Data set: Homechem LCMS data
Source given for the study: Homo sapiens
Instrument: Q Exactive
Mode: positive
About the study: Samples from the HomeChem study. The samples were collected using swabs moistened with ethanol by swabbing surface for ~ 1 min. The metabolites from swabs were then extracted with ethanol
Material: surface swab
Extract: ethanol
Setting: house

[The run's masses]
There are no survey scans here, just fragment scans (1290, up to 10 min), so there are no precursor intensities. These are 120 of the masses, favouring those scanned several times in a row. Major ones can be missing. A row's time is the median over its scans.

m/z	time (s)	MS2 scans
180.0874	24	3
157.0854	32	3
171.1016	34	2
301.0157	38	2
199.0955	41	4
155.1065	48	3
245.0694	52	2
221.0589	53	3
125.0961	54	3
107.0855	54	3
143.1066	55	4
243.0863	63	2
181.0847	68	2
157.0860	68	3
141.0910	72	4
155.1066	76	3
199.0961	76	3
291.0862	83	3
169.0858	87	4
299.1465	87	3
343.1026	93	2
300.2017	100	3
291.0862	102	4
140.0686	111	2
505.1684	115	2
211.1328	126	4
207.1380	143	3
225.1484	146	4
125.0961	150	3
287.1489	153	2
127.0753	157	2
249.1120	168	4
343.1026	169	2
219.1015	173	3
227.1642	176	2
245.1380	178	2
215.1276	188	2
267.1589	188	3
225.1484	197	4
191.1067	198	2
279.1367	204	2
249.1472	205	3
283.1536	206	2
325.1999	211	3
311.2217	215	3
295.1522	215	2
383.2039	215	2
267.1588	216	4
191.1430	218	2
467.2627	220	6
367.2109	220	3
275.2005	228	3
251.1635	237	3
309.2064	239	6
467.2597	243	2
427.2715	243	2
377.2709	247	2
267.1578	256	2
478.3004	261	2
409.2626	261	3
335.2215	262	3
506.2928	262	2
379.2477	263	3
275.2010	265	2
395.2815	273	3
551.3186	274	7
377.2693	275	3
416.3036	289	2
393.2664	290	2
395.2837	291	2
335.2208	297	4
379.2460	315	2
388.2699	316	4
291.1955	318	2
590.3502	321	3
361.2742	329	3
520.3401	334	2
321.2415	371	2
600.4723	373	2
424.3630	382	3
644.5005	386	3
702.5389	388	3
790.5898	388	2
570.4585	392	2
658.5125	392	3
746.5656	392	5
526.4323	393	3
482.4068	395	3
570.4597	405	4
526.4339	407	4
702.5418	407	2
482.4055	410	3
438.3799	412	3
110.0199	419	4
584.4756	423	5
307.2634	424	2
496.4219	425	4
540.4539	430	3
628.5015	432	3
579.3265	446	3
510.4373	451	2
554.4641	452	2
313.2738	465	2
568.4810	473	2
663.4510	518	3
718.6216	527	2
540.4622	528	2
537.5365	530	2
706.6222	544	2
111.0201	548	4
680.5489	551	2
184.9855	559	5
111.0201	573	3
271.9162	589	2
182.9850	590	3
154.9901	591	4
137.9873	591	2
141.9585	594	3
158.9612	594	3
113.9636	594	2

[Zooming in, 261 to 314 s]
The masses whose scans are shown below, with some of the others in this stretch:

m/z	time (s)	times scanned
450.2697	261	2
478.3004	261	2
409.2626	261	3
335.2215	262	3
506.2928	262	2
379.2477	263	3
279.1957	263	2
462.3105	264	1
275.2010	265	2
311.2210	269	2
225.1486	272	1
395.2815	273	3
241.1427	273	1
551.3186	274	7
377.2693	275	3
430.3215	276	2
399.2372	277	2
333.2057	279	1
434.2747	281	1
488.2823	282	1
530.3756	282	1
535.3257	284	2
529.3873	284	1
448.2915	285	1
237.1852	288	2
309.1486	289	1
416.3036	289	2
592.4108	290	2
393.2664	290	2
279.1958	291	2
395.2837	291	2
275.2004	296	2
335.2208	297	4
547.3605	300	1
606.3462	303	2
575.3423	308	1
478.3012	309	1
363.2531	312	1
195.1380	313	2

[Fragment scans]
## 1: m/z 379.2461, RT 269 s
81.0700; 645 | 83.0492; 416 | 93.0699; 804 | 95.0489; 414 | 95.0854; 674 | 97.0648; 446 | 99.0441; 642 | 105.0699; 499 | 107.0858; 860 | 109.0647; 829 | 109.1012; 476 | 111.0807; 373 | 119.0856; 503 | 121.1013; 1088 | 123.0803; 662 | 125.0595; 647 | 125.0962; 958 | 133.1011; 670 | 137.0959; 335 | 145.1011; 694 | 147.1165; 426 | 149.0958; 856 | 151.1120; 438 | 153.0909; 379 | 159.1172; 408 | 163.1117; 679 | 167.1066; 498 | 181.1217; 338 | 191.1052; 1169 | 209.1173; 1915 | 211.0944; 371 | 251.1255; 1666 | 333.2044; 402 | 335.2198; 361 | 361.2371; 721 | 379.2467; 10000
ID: C22H35O5+; most likely C22H34O5 as [M+H]+. No structure assigned.
Peak assignments: 81.0700 = C6H9+; 83.0492 = C5H7O+; 93.0699 = C7H9+; 95.0489 = C6H7O+; 95.0854 = C7H11+; 97.0648 = C6H9O+; 99.0441 = C5H7O2+; 105.0699 = C8H9+; 107.0858 = C8H11+; 109.0647 = C7H9O+; 109.1012 = C8H13+; 111.0807 = C7H11O+; 119.0856 = C9H11+; 121.1013 = C9H13+; 123.0803 = C8H11O+; 125.0595 = C7H9O2+; 125.0962 = C8H13O+; 133.1011 = C10H13+; 137.0959 = C9H13O+; 145.1011 = C11H13+; 147.1165 = C11H15+; 149.0958 = C10H13O+; 151.1120 = C10H15O+; 153.0909 = C9H13O2+; 159.1172 = C12H15+; 163.1117 = C11H15O+; 167.1066 = C10H15O2+; 181.1217 = C11H17O2+; 209.1173 = C12H17O3+; 361.2371 = C22H33O4+ (loss of H2O); 379.2467 = precursor

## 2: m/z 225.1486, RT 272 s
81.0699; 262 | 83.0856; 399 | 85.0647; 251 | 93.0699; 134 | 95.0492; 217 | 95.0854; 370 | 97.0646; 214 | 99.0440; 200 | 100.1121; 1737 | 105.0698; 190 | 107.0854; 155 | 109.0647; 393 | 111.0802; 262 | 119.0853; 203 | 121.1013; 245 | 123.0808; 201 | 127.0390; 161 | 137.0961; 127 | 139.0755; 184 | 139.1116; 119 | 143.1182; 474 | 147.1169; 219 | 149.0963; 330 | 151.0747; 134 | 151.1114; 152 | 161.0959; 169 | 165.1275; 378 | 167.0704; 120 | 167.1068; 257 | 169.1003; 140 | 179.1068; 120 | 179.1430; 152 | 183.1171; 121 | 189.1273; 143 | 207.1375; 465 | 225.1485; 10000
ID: C13H21O3+; most likely C13H20O3 as [M+H]+. No structure assigned.
Peak assignments: 81.0699 = C6H9+; 83.0856 = C6H11+; 85.0647 = C5H9O+; 93.0699 = C7H9+; 95.0492 = C6H7O+; 95.0854 = C7H11+; 97.0646 = C6H9O+; 99.0440 = C5H7O2+; 105.0698 = C8H9+; 107.0854 = C8H11+; 109.0647 = C7H9O+; 111.0802 = C7H11O+; 119.0853 = C9H11+; 121.1013 = C9H13+; 123.0808 = C8H11O+; 127.0390 = C6H7O3+ (loss of C7H14); 137.0961 = C9H13O+ (loss of C4H8O2); 139.0755 = C8H11O2+ (loss of C5H10O); 139.1116 = C9H15O+ (loss of C4H6O2); 147.1169 = C11H15+ (loss of C2H6O3); 149.0963 = C10H13O+ (loss of C3H8O2); 151.0747 = C9H11O2+ (loss of C4H10O); 151.1114 = C10H15O+ (loss of C3H6O2); 161.0959 = C11H13O+; 165.1275 = C11H17O+ (loss of C2H4O2); 167.0704 = C9H11O3+ (loss of C4H10); 167.1068 = C10H15O2+ (loss of C3H6O); 179.1068 = C11H15O2+ (loss of C2H6O); 179.1430 = C12H19O+ (loss of CH2O2); 189.1273 = C13H17O+ (loss of 2 H2O); 207.1375 = C13H19O2+ (loss of H2O); 225.1485 = precursor

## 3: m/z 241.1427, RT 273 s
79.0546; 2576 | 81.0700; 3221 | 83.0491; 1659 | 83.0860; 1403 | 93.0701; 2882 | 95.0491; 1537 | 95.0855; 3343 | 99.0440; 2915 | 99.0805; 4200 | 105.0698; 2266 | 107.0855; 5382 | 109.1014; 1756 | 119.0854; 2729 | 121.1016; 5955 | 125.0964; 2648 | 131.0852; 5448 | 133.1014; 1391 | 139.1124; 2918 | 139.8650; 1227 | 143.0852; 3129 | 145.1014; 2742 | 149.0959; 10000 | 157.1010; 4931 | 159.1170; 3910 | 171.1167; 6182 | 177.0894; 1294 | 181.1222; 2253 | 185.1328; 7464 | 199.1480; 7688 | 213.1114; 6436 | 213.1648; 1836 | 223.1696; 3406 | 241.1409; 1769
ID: Best ion formula, uncertain: C13H21O4+.
Peak assignments: 79.0546 = C6H7+; 81.0700 = C6H9+; 83.0491 = C5H7O+; 83.0860 = C6H11+; 93.0701 = C7H9+; 95.0491 = C6H7O+; 95.0855 = C7H11+; 99.0440 = C5H7O2+; 99.0805 = C6H11O+; 105.0698 = C8H9+; 107.0855 = C8H11+; 109.1014 = C8H13+; 119.0854 = C9H11+; 121.1016 = C9H13+; 125.0964 = C8H13O+; 131.0852 = C10H11+; 133.1014 = C10H13+; 139.1124 = C9H15O+; 143.0852 = C11H11+; 145.1014 = C11H13+; 149.0959 = C10H13O+ (loss of C3H8O3); 157.1010 = C12H13+; 159.1170 = C12H15+; 181.1222 = C11H17O2+ (loss of C2H4O2); 213.1114 = C11H17O4+ (loss of C2H4); 241.1409 = precursor

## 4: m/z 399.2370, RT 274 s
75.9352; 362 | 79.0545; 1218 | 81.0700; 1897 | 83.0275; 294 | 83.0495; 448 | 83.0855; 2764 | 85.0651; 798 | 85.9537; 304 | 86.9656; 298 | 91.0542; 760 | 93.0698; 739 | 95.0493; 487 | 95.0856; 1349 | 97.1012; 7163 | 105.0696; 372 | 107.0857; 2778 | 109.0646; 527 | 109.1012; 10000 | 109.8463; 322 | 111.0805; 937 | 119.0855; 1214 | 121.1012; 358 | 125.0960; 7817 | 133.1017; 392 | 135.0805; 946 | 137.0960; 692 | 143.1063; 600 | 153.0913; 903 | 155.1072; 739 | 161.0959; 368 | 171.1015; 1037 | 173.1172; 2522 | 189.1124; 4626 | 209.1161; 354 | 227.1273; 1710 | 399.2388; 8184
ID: C21H35O7+; most likely C21H34O7 as [M+H]+. No structure assigned.
Peak assignments: 79.0545 = C6H7+; 81.0700 = C6H9+; 83.0495 = C5H7O+; 83.0855 = C6H11+; 85.0651 = C5H9O+; 91.0542 = C7H7+; 93.0698 = C7H9+; 95.0493 = C6H7O+; 95.0856 = C7H11+; 97.1012 = C7H13+; 107.0857 = C8H11+; 109.0646 = C7H9O+; 109.1012 = C8H13+; 111.0805 = C7H11O+; 119.0855 = C9H11+; 125.0960 = C8H13O+; 135.0805 = C9H11O+; 137.0960 = C9H13O+; 143.1063 = C8H15O2+; 153.0913 = C9H13O2+; 155.1072 = C9H15O2+; 171.1015 = C9H15O3+; 173.1172 = C9H17O3+; 189.1124 = C9H17O4+; 227.1273 = C12H19O4+; 399.2388 = precursor

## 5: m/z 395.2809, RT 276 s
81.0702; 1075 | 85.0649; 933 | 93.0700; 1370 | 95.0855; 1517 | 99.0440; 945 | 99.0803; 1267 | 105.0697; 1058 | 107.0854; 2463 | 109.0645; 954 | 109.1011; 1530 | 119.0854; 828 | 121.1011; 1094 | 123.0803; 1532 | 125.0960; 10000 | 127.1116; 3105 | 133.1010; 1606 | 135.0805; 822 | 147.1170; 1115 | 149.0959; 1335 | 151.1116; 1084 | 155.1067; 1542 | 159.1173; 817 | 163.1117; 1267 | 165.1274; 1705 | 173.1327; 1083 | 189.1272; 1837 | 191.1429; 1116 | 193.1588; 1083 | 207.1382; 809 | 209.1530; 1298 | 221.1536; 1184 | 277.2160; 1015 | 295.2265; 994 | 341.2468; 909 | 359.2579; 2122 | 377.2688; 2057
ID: Small ions: 173.1327 C13H17+, 165.1274 C11H17O+, 163.1117 C11H15O+, 159.1173 C12H15+, 155.1067 C9H15O2+, 151.1116 C10H15O+, 149.0959 C10H13O+, 147.1170 C11H15+, 135.0805 C9H11O+, 133.1010 C10H13+, 127.1116 C8H15O+, 125.0960 C8H13O+, 123.0803 C8H11O+, 121.1011 C9H13+, 119.0854 C9H11+, 109.1011 C8H13+, 109.0645 C7H9O+, 107.0854 C8H11+, 105.0697 C8H9+, 99.0803 C6H11O+, 99.0440 C5H7O2+, 95.0855 C7H11+, 93.0700 C7H9+, 85.0649 C5H9O+, 81.0702 C6H9+. Tentative formulas, best first: C24H35N4O+, score 0.25. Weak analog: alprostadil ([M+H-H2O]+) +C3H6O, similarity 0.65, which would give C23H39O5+.

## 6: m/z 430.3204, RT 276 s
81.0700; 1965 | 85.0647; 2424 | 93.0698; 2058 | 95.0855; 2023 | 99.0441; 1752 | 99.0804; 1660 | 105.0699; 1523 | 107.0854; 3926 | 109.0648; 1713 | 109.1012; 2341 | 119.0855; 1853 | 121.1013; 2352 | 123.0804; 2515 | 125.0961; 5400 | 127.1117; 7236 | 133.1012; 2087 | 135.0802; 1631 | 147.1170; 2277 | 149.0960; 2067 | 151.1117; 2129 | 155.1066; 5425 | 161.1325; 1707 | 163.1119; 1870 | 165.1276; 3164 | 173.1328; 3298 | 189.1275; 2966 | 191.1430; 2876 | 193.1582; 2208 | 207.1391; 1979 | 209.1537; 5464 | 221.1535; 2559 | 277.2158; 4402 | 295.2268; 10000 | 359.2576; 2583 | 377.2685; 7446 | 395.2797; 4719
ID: Small ions: 173.1328 C13H17+, 165.1276 C11H17O+, 163.1119 C11H15O+, 161.1325 C12H17+, 155.1066 C9H15O2+, 151.1117 C10H15O+, 149.0960 C10H13O+, 147.1170 C11H15+, 135.0802 C9H11O+, 133.1012 C10H13+, 127.1117 C8H15O+, 125.0961 C8H13O+, 123.0804 C8H11O+, 121.1013 C9H13+, 119.0855 C9H11+, 109.1012 C8H13+, 109.0648 C7H9O+, 107.0854 C8H11+, 105.0699 C8H9+, 99.0804 C6H11O+, 99.0441 C5H7O2+, 95.0855 C7H11+, 93.0698 C7H9+, 85.0647 C5H9O+, 81.0700 C6H9+.

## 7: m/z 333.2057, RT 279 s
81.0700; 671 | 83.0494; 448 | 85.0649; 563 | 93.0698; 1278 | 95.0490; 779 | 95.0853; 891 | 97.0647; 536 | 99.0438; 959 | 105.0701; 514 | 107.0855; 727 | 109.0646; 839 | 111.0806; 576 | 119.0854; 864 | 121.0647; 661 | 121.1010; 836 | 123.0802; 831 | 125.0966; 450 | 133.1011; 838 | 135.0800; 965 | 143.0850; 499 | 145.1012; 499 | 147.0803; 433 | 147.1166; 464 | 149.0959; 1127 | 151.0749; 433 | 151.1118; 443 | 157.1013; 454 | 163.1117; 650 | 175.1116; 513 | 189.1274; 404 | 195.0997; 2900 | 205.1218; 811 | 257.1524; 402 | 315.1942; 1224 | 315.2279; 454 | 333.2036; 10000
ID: Neutral losses: H2O to 315.1942. Small ions: 163.1117 C11H15O+, 157.1013 C12H13+, 151.1118 C10H15O+, 149.0959 C10H13O+, 147.1166 C11H15+, 145.1012 C11H13+, 143.0850 C11H11+, 133.1011 C10H13+, 125.0966 C8H13O+, 123.0802 C8H11O+, 121.1010 C9H13+, 121.0647 C8H9O+, 119.0854 C9H11+, 111.0806 C7H11O+, 109.0646 C7H9O+, 107.0855 C8H11+, 105.0701 C8H9+, 99.0438 C5H7O2+, 97.0647 C6H9O+, 95.0853 C7H11+, 95.0490 C6H7O+, 93.0698 C7H9+, 85.0649 C5H9O+, 83.0494 C5H7O+, 81.0700 C6H9+.

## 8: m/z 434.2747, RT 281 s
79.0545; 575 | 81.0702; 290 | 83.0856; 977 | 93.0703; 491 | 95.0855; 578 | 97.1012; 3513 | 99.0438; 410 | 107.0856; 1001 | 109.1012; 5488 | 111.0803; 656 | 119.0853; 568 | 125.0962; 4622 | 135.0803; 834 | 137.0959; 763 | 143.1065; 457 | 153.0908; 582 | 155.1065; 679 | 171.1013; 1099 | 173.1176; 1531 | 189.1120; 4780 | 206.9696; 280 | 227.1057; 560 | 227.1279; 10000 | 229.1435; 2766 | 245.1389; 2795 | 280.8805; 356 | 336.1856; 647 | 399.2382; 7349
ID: C21H40NO8+; most likely C21H36O8 as [M+NH4]+. No structure assigned.
Peak assignments: 79.0545 = C6H7+; 83.0856 = C6H11+; 93.0703 = C7H9+; 95.0855 = C7H11+; 97.1012 = C7H13+; 99.0438 = C5H7O2+; 107.0856 = C8H11+; 109.1012 = C8H13+; 111.0803 = C7H11O+; 119.0853 = C9H11+; 125.0962 = C8H13O+; 135.0803 = C9H11O+; 137.0959 = C9H13O+; 143.1065 = C8H15O2+; 153.0908 = C9H13O2+; 155.1065 = C9H15O2+; 171.1013 = C9H15O3+; 173.1176 = C9H17O3+; 189.1120 = C9H17O4+; 227.1057 = C15H15O2+; 227.1279 = C12H19O4+; 229.1435 = C12H21O4+; 245.1389 = C12H21O5+; 399.2382 = C21H35O7+ (loss of H2O + NH3)

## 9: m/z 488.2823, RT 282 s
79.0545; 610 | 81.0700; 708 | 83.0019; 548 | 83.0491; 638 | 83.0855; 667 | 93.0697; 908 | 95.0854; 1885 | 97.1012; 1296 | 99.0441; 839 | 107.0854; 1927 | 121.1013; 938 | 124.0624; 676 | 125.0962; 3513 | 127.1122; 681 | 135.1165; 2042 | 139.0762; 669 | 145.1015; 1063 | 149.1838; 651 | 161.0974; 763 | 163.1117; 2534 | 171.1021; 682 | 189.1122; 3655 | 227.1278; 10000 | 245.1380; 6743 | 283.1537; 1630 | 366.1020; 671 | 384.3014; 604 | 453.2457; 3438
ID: Neutral losses: H2O + NH3 to 453.2457. Small ions: 171.1021 C9H15O3+, 163.1117 C11H15O+, 145.1015 C11H13+, 135.1165 C10H15+, 127.1122 C8H15O+, 125.0962 C8H13O+, 121.1013 C9H13+, 107.0854 C8H11+, 99.0441 C5H7O2+, 97.1012 C7H13+, 95.0854 C7H11+, 93.0697 C7H9+, 83.0855 C6H11+, 83.0491 C5H7O+, 81.0700 C6H9+, 79.0545 C6H7+.

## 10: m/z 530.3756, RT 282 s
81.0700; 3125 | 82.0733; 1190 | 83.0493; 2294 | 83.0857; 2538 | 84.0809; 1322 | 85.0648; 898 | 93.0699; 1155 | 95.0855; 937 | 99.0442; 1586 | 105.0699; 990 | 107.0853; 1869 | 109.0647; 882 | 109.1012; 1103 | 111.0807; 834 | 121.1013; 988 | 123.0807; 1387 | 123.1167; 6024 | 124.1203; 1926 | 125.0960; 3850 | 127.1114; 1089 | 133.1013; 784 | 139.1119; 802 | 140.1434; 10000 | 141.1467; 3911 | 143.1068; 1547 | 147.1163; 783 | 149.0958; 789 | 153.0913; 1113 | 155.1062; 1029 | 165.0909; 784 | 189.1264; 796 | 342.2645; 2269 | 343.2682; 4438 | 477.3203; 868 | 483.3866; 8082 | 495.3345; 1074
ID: Small ions: 153.0913 C9H13O2+, 147.1163 C11H15+, 143.1068 C8H15O2+, 140.1434 C9H18N+, 139.1119 C9H15O+, 133.1013 C10H13+, 125.0960 C8H13O+, 123.1167 C9H15+, 123.0807 C8H11O+, 121.1013 C9H13+, 111.0807 C7H11O+, 109.1012 C8H13+, 109.0647 C7H9O+, 107.0853 C8H11+, 105.0699 C8H9+, 99.0442 C5H7O2+, 95.0855 C7H11+, 93.0699 C7H9+, 85.0648 C5H9O+, 84.0809 C5H10N+, 83.0857 C6H11+, 83.0493 C5H7O+, 81.0700 C6H9+.

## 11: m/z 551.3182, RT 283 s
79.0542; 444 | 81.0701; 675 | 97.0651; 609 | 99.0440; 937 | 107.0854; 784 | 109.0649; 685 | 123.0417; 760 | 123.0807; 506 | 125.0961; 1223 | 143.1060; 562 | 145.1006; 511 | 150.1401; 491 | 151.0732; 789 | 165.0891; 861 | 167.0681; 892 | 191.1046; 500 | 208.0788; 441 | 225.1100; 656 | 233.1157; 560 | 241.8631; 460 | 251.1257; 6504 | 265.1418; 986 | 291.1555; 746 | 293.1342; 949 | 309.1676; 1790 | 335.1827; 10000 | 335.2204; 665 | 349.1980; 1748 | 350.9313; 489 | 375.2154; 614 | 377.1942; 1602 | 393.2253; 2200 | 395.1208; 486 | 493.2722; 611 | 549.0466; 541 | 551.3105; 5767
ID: Small ions: 145.1006 C11H13+, 125.0961 C8H13O+, 123.0807 C8H11O+, 109.0649 C7H9O+, 107.0854 C8H11+, 99.0440 C5H7O2+, 97.0651 C6H9O+, 81.0701 C6H9+. Tentative formulas, best first: C28H48NaO9+, score 0.10.

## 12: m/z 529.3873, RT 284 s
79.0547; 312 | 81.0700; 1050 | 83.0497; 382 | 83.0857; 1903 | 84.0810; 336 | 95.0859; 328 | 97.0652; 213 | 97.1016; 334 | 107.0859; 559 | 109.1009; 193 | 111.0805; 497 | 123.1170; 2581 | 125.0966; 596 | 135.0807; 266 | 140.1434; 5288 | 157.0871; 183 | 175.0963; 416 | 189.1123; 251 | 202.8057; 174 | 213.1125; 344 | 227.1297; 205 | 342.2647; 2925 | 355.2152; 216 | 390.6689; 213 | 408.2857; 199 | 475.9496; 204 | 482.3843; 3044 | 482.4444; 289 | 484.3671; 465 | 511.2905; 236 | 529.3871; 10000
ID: Best ion formula, uncertain: C28H53N2O7+.
Peak assignments: 79.0547 = C6H7+; 81.0700 = C6H9+; 83.0497 = C5H7O+; 83.0857 = C6H11+; 84.0810 = C5H10N+; 95.0859 = C7H11+; 97.0652 = C6H9O+; 97.1016 = C7H13+; 107.0859 = C8H11+; 111.0805 = C7H11O+; 123.1170 = C9H15+; 125.0966 = C8H13O+; 135.0807 = C9H11O+; 140.1434 = C9H18N+; 175.0963 = C8H15O4+; 189.1123 = C9H17O4+; 213.1125 = C11H17O4+; 342.2647 = C19H36NO4+; 529.3871 = precursor

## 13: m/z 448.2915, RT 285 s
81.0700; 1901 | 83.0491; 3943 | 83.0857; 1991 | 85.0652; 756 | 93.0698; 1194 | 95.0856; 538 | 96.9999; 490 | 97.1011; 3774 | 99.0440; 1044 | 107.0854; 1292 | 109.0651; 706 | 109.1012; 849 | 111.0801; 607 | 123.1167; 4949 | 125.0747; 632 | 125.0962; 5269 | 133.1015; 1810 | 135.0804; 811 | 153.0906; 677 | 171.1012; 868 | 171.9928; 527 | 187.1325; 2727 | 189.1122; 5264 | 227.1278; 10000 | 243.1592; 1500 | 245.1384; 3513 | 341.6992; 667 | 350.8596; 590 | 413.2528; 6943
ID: Best ion formula, uncertain: C22H42NO8+.
Peak assignments: 81.0700 = C6H9+; 83.0491 = C5H7O+; 83.0857 = C6H11+; 85.0652 = C5H9O+; 93.0698 = C7H9+; 95.0856 = C7H11+; 97.1011 = C7H13+; 99.0440 = C5H7O2+; 107.0854 = C8H11+; 109.0651 = C7H9O+; 109.1012 = C8H13+; 111.0801 = C7H11O+; 123.1167 = C9H15+; 125.0962 = C8H13O+; 133.1015 = C10H13+; 135.0804 = C9H11O+; 153.0906 = C9H13O2+; 171.1012 = C9H15O3+; 187.1325 = C10H19O3+; 189.1122 = C9H17O4+; 227.1278 = C12H19O4+; 243.1592 = C13H23O4+; 245.1384 = C12H21O5+; 413.2528 = C22H37O7+ (loss of H2O + NH3)

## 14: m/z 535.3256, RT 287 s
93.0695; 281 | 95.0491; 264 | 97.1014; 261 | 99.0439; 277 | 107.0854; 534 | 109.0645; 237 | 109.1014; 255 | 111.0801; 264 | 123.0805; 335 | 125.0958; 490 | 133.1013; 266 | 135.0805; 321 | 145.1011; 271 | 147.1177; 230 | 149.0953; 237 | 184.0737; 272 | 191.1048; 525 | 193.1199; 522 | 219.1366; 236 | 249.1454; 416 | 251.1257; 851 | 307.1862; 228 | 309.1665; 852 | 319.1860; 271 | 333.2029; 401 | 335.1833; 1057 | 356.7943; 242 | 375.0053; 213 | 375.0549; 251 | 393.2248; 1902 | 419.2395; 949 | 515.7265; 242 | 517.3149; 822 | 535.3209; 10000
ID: Neutral losses: H2O to 517.3149. Small ions: 145.1011 C11H13+, 135.0805 C9H11O+, 133.1013 C10H13+, 125.0958 C8H13O+, 123.0805 C8H11O+, 111.0801 C7H11O+, 109.1014 C8H13+, 109.0645 C7H9O+, 107.0854 C8H11+, 99.0439 C5H7O2+, 97.1014 C7H13+, 95.0491 C6H7O+, 93.0695 C7H9+. Tentative formulas, best first: C28H48NaO8+, score 0.09.

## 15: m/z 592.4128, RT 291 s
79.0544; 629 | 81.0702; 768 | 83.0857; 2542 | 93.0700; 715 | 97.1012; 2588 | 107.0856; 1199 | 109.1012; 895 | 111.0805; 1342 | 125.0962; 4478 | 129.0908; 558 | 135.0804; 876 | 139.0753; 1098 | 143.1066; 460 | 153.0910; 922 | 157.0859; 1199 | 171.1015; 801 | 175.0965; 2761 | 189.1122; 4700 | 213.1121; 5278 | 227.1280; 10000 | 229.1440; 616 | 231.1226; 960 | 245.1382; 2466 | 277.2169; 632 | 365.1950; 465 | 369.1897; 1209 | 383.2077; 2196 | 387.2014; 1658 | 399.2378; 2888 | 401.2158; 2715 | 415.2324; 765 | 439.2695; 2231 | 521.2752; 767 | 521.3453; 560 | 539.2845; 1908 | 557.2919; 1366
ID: Small ions: 171.1015 C9H15O3+, 157.0859 C8H13O3+, 135.0804 C9H11O+, 129.0908 C7H13O2+, 125.0962 C8H13O+, 111.0805 C7H11O+, 109.1012 C8H13+, 107.0856 C8H11+, 97.1012 C7H13+, 93.0700 C7H9+, 83.0857 C6H11+, 81.0702 C6H9+, 79.0544 C6H7+.

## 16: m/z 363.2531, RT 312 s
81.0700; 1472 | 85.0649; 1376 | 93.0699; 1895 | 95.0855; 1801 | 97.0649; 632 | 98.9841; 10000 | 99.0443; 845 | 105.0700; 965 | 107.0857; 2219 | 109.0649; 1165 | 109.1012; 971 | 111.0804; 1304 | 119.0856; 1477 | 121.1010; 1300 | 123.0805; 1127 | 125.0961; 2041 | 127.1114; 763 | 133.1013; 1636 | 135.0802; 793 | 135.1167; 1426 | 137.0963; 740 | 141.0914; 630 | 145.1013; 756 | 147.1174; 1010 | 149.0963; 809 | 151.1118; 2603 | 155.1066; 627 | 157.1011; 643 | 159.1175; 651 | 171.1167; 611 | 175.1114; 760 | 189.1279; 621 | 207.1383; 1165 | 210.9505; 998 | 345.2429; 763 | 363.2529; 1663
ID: Ion formula C22H35O4+; adduct and structure open.
Peak assignments: 81.0700 = C6H9+; 85.0649 = C5H9O+; 93.0699 = C7H9+; 95.0855 = C7H11+; 97.0649 = C6H9O+; 99.0443 = C5H7O2+; 105.0700 = C8H9+; 107.0857 = C8H11+; 109.0649 = C7H9O+; 109.1012 = C8H13+; 111.0804 = C7H11O+; 119.0856 = C9H11+; 121.1010 = C9H13+; 123.0805 = C8H11O+; 125.0961 = C8H13O+; 127.1114 = C8H15O+; 133.1013 = C10H13+; 135.0802 = C9H11O+; 135.1167 = C10H15+; 137.0963 = C9H13O+; 141.0914 = C8H13O2+; 145.1013 = C11H13+; 147.1174 = C11H15+; 149.0963 = C10H13O+; 151.1118 = C10H15O+; 155.1066 = C9H15O2+; 157.1011 = C12H13+; 159.1175 = C12H15+; 171.1167 = C13H15+; 175.1114 = C12H15O+; 189.1279 = C13H17O+; 207.1383 = C13H19O2+; 345.2429 = C22H33O3+ (loss of H2O); 363.2529 = precursor

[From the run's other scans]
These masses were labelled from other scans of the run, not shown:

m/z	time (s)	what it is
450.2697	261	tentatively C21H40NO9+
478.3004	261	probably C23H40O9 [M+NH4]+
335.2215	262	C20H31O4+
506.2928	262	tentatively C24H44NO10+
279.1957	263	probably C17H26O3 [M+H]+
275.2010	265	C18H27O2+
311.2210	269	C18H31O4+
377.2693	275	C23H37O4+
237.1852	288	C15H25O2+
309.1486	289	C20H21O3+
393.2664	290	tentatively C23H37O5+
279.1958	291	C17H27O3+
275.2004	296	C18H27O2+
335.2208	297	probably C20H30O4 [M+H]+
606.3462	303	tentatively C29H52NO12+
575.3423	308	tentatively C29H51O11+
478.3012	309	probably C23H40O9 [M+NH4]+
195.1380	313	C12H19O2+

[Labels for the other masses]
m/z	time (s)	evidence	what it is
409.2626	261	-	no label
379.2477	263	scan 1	probably C22H34O5 [M+H]+
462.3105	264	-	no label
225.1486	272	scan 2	probably C13H20O3 [M+H]+
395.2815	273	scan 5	no label
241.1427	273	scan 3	tentatively C13H21O4+
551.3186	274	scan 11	no label
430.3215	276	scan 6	no label
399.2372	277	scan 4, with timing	probably [M+H-H2O]+ of the molecule that gives 434.2747 (C21H36O8)
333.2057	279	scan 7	no label
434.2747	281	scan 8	probably C21H36O8 [M+NH4]+
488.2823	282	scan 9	no label
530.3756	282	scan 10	no label
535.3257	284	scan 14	no label
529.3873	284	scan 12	tentatively C28H53N2O7+
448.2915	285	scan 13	tentatively C22H42NO8+
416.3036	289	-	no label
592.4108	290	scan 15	no label
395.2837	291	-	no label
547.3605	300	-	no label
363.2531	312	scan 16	C22H35O4+

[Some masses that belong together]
- At 281 s, 2 masses probably come from one molecule, C21H36O8: 434.2747 [M+NH4]+ and 399.2372 [M+H-H2O]+.